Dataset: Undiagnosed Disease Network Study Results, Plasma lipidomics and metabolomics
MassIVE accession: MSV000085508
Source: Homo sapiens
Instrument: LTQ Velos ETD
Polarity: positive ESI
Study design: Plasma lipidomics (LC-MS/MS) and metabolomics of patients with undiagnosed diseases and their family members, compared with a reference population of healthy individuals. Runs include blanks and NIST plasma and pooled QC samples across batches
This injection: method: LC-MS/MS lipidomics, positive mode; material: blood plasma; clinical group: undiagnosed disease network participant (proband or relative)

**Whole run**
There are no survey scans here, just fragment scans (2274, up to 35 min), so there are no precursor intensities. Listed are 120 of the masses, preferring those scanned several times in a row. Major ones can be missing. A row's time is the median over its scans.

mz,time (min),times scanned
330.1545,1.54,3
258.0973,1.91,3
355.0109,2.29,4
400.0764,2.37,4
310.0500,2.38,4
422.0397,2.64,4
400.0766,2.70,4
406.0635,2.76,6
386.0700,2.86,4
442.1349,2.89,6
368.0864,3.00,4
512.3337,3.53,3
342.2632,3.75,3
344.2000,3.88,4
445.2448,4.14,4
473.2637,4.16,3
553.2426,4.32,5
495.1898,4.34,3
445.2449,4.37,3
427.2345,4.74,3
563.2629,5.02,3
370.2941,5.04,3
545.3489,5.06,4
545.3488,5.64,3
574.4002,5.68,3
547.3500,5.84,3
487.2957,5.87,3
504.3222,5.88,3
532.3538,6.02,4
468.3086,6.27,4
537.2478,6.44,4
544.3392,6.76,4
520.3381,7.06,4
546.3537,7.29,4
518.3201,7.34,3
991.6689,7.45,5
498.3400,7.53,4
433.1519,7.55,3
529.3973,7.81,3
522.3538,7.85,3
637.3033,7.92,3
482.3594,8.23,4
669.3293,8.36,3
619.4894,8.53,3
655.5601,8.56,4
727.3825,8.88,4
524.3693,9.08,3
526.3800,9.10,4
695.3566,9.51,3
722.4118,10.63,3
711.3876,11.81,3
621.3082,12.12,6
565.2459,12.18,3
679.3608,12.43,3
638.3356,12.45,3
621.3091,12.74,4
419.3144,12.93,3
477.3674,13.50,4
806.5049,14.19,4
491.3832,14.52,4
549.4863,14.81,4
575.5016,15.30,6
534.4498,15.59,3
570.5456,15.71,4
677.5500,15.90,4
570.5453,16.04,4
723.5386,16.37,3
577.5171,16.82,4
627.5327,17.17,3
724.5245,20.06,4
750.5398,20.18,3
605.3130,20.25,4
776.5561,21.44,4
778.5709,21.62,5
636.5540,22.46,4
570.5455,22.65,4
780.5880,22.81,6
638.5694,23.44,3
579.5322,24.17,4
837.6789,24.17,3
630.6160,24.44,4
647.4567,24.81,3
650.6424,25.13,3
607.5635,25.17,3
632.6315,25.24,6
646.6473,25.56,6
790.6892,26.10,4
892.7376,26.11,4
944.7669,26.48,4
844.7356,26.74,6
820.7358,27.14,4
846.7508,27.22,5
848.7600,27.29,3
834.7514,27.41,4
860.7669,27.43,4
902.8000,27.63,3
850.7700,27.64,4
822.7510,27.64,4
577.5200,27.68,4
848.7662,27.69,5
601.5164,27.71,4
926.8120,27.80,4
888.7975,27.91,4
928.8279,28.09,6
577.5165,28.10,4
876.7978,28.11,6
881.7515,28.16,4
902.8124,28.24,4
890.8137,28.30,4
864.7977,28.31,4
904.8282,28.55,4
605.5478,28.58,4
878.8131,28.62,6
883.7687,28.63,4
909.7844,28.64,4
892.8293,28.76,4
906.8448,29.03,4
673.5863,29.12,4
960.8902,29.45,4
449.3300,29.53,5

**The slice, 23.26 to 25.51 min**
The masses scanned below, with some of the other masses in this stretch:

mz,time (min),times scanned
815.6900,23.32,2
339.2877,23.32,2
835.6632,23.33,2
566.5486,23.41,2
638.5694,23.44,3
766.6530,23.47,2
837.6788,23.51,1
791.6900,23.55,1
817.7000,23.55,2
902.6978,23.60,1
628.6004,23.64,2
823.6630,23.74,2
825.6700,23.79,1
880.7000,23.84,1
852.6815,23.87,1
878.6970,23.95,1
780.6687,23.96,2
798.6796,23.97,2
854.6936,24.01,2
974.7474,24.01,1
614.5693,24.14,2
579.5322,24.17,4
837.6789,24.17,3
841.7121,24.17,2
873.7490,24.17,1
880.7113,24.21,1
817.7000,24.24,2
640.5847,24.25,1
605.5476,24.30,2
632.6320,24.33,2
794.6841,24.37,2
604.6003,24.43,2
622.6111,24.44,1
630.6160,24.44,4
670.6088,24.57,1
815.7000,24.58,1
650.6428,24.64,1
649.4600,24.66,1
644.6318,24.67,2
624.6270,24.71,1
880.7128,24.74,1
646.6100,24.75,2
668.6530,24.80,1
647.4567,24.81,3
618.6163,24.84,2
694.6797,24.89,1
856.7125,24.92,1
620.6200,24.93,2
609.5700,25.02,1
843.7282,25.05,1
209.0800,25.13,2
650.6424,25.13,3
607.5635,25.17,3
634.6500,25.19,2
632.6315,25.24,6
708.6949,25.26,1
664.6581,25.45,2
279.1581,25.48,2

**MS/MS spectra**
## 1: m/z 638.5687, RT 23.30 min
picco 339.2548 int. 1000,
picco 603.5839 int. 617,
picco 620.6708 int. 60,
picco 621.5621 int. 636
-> Composition C39H76NO5+; not identified further. This scan alone may not settle the call. Much of the strong signal is not assigned to this ion.

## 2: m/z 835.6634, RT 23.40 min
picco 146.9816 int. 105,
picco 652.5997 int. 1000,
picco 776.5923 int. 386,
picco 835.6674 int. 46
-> Lipid SM 42:2;O2 (C47H93N2O6P, [M+Na]+); chains and positions are not fixed. Confidence 0.95.
Fragment ions: 835.6674 = precursor | 776.5923 = C44H84NNaO6P+ loss of C3H9N | 146.9816 = C2H5NaO4P+

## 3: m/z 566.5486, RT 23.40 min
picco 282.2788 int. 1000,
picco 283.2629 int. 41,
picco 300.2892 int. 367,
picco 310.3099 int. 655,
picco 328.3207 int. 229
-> Ion C36H72NO3+, likely [M+H]+ of C36H71NO3; structure open. Confidence 0.99. Likely class: Fatty Acyls.
Possible structures for C36H71NO3 [M+H]+ (probability): N-hexadecanoyl-N-(2-hydroxyethyl)octadecanamide, CCCCCCCCCCCCCCCCCC(=O)N(CCO)C(=O)CCCCCCCCCCCCCCC: 0.06 | CCCCCCCCCCCCCCCCCC(=O)NCCOC(=O)CCCCCCCCCCCCCCC (in silico): 0.03 | CCCCCCCCCCCCCCCCCC(=O)OCCNC(=O)CCCCCCCCCCCCCCC (in silico): 0.03 | not listed: 0.88
Fragment ions: 328.3207 = C20H42NO2+ | 310.3099 = C20H40NO+ | 300.2892 = C18H38NO2+ | 283.2629 = C18H35O2+ | 282.2788 = C18H36NO+

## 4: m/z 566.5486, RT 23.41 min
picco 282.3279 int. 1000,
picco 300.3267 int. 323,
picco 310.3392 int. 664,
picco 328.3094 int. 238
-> Ion formula probably C36H72NO3+. This scan alone may not settle the call.

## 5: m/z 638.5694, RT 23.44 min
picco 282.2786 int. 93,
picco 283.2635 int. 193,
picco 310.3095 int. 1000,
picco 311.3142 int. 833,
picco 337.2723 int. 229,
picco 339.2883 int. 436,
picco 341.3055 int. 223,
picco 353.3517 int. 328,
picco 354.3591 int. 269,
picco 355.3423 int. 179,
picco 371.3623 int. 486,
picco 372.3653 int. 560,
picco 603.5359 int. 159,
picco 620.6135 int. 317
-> Ion formula probably C39H76NO5+.

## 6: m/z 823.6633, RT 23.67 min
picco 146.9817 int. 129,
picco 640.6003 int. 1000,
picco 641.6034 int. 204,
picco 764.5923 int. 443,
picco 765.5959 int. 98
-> Ion C46H93N2NaO6P+, likely [M+Na]+ of C46H93N2O6P; structure open. Confidence 0.91. Likely class: Sphingolipids.
Fragment ions: 764.5923 = C43H84NNaO6P+ loss of C3H9N | 146.9817 = C2H5NaO4P+

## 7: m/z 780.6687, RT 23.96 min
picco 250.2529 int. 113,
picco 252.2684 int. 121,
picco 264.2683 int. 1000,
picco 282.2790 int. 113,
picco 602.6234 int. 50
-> Ion C47H90NO7+, likely [M+H-H2O]+ of C47H91NO8; structure open. Confidence 0.99. Likely class: Sphingolipids.
Fragment ions: 602.6234 = C41H80NO+ loss of C6H10O6 | 282.2790 = C18H36NO+ | 264.2683 = C18H34N+ | 252.2684 = C17H34N+ | 250.2529 = C17H32N+

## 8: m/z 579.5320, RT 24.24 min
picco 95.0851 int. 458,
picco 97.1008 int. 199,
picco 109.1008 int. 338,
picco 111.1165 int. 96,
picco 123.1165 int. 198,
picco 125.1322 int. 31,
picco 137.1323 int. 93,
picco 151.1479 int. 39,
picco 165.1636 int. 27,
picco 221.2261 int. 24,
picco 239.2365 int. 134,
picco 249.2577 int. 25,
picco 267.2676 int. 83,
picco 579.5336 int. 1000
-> Composition C37H71O4+; not identified further. Confidence 1.00. Likely class: Glycerolipids.
Fragment ions: 579.5336 = precursor | 267.2676 = C18H35O+ | 249.2577 = C18H33+ | 239.2365 = C16H31O+ | 221.2261 = C16H29+ | 165.1636 = C12H21+ | 151.1479 = C11H19+ | 137.1323 = C10H17+ | 125.1322 = C9H17+ | 123.1165 = C9H15+ | 111.1165 = C8H15+ | 109.1008 = C8H13+ | 97.1008 = C7H13+ | 95.0851 = C7H11+

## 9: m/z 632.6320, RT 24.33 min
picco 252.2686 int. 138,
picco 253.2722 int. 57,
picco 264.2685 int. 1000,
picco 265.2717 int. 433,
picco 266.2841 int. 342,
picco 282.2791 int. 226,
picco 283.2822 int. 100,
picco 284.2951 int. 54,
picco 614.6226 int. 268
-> Cer 18:1;O2/24:0, C42H83NO3, [M+H-H2O]+; ceramide by its class-specific fragments.
Fragment ions: 614.6226 = C42H80NO+ loss of H2O | 284.2951 = C18H38NO+ | 282.2791 = C18H36NO+ | 266.2841 = C18H36N+ | 264.2685 = C18H34N+ | 252.2686 = C17H34N+

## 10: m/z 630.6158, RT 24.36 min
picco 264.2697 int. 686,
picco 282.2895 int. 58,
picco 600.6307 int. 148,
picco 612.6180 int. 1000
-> ceramide; Cer 18:1;O2/24:1; C42H81NO3; [M+H-H2O]+. Double-bond positions are not determined.

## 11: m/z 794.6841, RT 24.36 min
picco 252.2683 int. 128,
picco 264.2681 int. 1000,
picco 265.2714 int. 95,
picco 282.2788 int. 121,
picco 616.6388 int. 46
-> Ion C48H92NO7+, likely [M+H-H2O]+ of C48H93NO8; structure open. Confidence 0.99. Likely class: Sphingolipids.
Fragment ions: 616.6388 = C42H82NO+ loss of C6H10O6 | 282.2788 = C18H36NO+ | 264.2681 = C18H34N+ | 252.2683 = C17H34N+

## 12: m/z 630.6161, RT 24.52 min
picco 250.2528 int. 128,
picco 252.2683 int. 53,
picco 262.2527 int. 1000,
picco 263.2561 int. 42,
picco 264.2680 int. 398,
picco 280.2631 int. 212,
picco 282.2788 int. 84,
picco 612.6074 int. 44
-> Level 3: Cer 42:2;O2 | C42H81NO3 | [M+H-H2O]+. Only the total of carbons and double bonds is known.
Fragment ions: 612.6074 = C42H78NO+ loss of H2O | 282.2788 = C18H36NO+ | 280.2631 = C18H34NO+ | 264.2680 = C18H34N+ | 262.2527 = C18H32N+ | 252.2683 = C17H34N+ | 250.2528 = C17H32N+

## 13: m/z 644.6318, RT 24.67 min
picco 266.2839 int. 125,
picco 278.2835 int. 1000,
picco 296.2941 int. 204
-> Composition C43H82NO2+; not identified further. Confidence 1.00. Likely class: Sphingolipids.
Fragment ions: 296.2941 = C19H38NO+ | 278.2835 = C19H36N+ | 266.2839 = C18H36N+

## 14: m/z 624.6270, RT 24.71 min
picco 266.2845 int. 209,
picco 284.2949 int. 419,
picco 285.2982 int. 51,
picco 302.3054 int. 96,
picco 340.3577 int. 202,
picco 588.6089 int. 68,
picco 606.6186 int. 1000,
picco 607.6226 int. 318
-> [M+H]+ of Cer 40:0;O2, C40H81NO3; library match, given at the level the spectrum supports. Sum composition; the individual chains are not resolved. Class: ceramide.
Fragment ions: 606.6186 = C40H80NO2+ loss of H2O | 588.6089 = C40H78NO+ loss of 2 H2O | 340.3577 = C22H46NO+ | 302.3054 = C18H40NO2+ | 284.2949 = C18H38NO+ | 266.2845 = C18H36N+

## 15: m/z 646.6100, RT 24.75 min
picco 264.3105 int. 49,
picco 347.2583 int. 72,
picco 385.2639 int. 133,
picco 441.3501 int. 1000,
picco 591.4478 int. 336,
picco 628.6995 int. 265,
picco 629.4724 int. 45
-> Comes out with scan 14, and together they fit one molecule, C40H81NO3, as [M+H]+ there and [M+Na]+ here. From this scan alone: Ion formula probably C42H80NO3+. This scan alone may not settle the call.

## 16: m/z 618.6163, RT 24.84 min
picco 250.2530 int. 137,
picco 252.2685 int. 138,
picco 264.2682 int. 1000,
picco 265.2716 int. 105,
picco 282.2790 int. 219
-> Composition C41H80NO2+; not identified further. Confidence 1.00. Likely class: Sphingolipids.
Fragment ions: 282.2790 = C18H36NO+ | 264.2682 = C18H34N+ | 252.2685 = C17H34N+ | 250.2530 = C17H32N+

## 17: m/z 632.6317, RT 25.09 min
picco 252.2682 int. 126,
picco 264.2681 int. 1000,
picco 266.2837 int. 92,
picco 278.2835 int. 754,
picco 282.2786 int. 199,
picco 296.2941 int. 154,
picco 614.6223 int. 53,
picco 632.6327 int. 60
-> Composition C42H82NO2+; not identified further. Confidence 1.00. Likely class: Sphingolipids.
Fragment ions: 632.6327 = precursor | 614.6223 = C42H80NO+ loss of H2O | 296.2941 = C19H38NO+ | 282.2786 = C18H36NO+ | 278.2835 = C19H36N+ | 266.2837 = C18H36N+ | 264.2681 = C18H34N+ | 252.2682 = C17H34N+

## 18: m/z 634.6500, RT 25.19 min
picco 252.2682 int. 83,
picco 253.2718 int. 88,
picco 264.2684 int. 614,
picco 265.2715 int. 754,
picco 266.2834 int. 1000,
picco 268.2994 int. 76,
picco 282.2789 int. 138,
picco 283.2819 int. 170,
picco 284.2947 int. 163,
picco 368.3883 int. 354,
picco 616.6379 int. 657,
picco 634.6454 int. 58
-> Ion formula probably C42H84NO2+. Confidence 0.59.
Possible structures for C42H83NO2 [M+H]+ (probability): N-[(E,2S,3R)-3-hydroxyoctadec-4-en-2-yl]tetracosanamide, CCCCCCCCCCCCCC=CC(O)C(C)NC(=O)CCCCCCCCCCCCCCCCCCCCCCC: 0.12 | CCCCCCCCCCCCCC=CC(O)CCNC(=O)CCCCCCCCCCCCCCCCCCCCCCC (in silico): 0.05 | CCCCCCCCCCCCCC=CCC(CO)NC(=O)CCCCCCCCCCCCCCCCCCCCCCC (in silico): 0.03 | not listed: 0.80
Fragment ions: 634.6454 = precursor | 616.6379 = C42H82NO+ loss of H2O | 368.3883 = C24H50NO+ | 284.2947 = C18H38NO+ | 282.2789 = C18H36NO+ | 268.2994 = C18H38N+ | 266.2834 = C18H36N+ | 264.2684 = C18H34N+ | 252.2682 = C17H34N+

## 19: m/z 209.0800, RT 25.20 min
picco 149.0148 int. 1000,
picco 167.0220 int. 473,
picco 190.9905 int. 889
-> Ion formula probably C11H13O4+. Much of the strong signal is not assigned to this ion.

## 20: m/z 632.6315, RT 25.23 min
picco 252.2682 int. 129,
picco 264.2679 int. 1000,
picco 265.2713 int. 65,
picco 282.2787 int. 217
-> The fragments point to ceramide: Cer 18:1;O2/24:0, C42H83NO3, [M+H-H2O]+.
Fragment ions: 282.2787 = C18H36NO+ | 264.2679 = C18H34N+ | 252.2682 = C17H34N+

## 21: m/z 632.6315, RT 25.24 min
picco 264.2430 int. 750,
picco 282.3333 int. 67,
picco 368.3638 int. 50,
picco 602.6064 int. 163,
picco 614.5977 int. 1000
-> Reads as inorganic or metal-containing ion. Confidence 0.80.

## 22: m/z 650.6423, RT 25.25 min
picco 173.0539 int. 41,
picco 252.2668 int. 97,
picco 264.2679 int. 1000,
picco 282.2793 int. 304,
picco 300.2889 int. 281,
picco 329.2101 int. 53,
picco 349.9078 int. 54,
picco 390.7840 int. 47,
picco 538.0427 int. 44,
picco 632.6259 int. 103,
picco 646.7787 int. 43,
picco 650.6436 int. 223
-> ceramide; Cer 18:1;O2/24:0; C42H83NO3; [M+H]+.
Fragment ions: 650.6436 = precursor | 300.2889 = C18H38NO2+ | 282.2793 = C18H36NO+ | 264.2679 = C18H34N+

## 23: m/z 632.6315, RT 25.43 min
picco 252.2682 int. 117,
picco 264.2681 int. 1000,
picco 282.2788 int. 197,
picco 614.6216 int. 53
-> ceramide; Cer 18:1;O2/24:0; C42H83NO3; [M+H-H2O]+.
Fragment ions: 614.6216 = C42H80NO+ loss of H2O | 282.2788 = C18H36NO+ | 264.2681 = C18H34N+ | 252.2682 = C17H34N+

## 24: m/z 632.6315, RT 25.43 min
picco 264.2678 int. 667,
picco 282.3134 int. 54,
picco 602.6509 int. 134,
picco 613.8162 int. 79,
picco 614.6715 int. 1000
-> Fragments are those of a ceramide. Mass fits Cer 18:1;O2/24:0, C42H83NO3, as [M+H-H2O]+.
Fragment ions: 264.2678 = C18H34N+

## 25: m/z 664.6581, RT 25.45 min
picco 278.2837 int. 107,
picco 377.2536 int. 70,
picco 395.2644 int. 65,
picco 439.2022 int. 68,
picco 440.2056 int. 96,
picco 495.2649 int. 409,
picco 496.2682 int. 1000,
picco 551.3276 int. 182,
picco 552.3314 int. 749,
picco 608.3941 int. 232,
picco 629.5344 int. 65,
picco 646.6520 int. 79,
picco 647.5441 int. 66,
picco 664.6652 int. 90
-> Ion formula probably C43H86NO3+. Much of the strong signal is not assigned to this ion.

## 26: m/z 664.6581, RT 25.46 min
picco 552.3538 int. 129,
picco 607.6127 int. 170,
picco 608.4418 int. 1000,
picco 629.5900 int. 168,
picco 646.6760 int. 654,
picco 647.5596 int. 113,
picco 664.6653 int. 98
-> Composition C43H86NO3+; not identified further. This scan alone may not settle the call. Much of the strong signal is not assigned to this ion.

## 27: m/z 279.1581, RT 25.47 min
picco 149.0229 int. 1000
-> Ion C16H23O4+, likely [M+H]+ of C16H22O4; structure open. Confidence 0.79. Likely class: Benzene and substituted derivatives.
Possible structures for C16H22O4 [M+H]+ (probability): Dibutyl phthalate, CCCCOC(=O)c1ccccc1C(=O)OCCCC: 0.27 | Diisobutyl phthalate, CC(C)COC(=O)c1ccccc1C(=O)OCC(C)C: 0.08 | Octyl hydrogen phthalate, CCCCCCCCOC(=O)c1ccccc1C(=O)O: 0.07 | not listed: 0.58
Fragment ions: 149.0229 = C8H5O3+ loss of C8H18O

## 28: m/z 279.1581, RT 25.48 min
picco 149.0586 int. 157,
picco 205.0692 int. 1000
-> Ion formula probably C16H23O4+. Much of the strong signal is not assigned to this ion.

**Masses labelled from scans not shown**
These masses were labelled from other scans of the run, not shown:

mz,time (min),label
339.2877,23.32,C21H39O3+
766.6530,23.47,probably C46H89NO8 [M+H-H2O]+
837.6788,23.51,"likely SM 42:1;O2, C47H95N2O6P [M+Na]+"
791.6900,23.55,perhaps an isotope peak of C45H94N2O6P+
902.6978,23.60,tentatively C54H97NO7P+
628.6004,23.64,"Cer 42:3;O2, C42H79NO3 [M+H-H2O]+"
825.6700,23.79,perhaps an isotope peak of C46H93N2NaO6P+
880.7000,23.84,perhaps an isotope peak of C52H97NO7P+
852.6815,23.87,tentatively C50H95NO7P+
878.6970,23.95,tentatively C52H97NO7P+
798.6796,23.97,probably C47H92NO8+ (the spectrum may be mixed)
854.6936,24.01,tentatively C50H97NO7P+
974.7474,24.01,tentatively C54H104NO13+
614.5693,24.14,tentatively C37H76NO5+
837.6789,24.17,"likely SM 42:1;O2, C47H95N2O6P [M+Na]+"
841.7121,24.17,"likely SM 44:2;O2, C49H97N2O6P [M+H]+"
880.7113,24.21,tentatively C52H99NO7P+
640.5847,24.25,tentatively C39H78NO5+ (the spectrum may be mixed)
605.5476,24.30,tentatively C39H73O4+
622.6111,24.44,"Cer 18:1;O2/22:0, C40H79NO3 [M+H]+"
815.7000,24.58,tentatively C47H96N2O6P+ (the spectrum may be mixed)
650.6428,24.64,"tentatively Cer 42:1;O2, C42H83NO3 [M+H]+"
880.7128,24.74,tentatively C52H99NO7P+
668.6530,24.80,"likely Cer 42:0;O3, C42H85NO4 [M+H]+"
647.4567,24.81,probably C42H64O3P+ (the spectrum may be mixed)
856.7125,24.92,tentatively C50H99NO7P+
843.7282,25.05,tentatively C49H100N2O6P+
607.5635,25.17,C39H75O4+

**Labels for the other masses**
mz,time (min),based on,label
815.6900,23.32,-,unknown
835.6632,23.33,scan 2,"SM 42:2;O2, C47H93N2O6P [M+Na]+"
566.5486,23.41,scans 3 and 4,probably C36H71NO3 [M+H]+
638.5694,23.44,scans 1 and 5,probably C39H76NO5+ (the spectrum may be mixed)
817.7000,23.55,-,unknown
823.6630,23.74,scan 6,probably C46H93N2O6P [M+Na]+
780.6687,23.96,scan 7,probably C47H91NO8 [M+H-H2O]+
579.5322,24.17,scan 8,C37H71O4+
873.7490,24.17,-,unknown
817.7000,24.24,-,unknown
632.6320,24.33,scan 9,"Cer 18:1;O2/24:0, C42H83NO3 [M+H-H2O]+"
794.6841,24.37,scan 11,probably C48H93NO8 [M+H-H2O]+
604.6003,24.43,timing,probably [M+H-H2O]+ of the molecule that gives 622.6111 (Cer 18:1;O2/22:0)
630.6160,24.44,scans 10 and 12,"Cer 18:1;O2/24:1, C42H81NO3 [M+H-H2O]+"
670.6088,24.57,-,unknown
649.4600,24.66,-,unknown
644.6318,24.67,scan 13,C43H82NO2+
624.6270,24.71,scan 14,"putatively Cer 40:0;O2, C40H81NO3 [M+H]+"
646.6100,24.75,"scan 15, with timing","tentatively C42H80NO3+, though it may just be [M+Na]+ of the molecule that gives 624.6270 (putatively Cer 40:0;O2)"
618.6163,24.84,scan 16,C41H80NO2+
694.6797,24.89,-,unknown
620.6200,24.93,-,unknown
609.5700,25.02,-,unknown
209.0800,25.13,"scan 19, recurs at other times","tentatively C11H13O4+ (the spectrum may be mixed) (perhaps background, or a peak's tail)"
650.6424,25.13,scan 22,"Cer 18:1;O2/24:0, C42H83NO3 [M+H]+"
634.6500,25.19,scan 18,tentatively C42H84NO2+
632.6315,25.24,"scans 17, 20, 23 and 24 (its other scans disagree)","Cer 18:1;O2/24:0, C42H83NO3 [M+H-H2O]+"
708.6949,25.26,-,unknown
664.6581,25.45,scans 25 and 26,tentatively C43H86NO3+ (the spectrum may be mixed)
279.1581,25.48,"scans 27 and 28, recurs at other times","probably C16H22O4 [M+H]+ (perhaps background, or a peak's tail)"

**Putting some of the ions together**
- At 24.44 min, 2 masses probably come from one molecule, Cer 18:1;O2/22:0 (C40H79NO3): 622.6111 [M+H]+ and 604.6003 [M+H-H2O]+.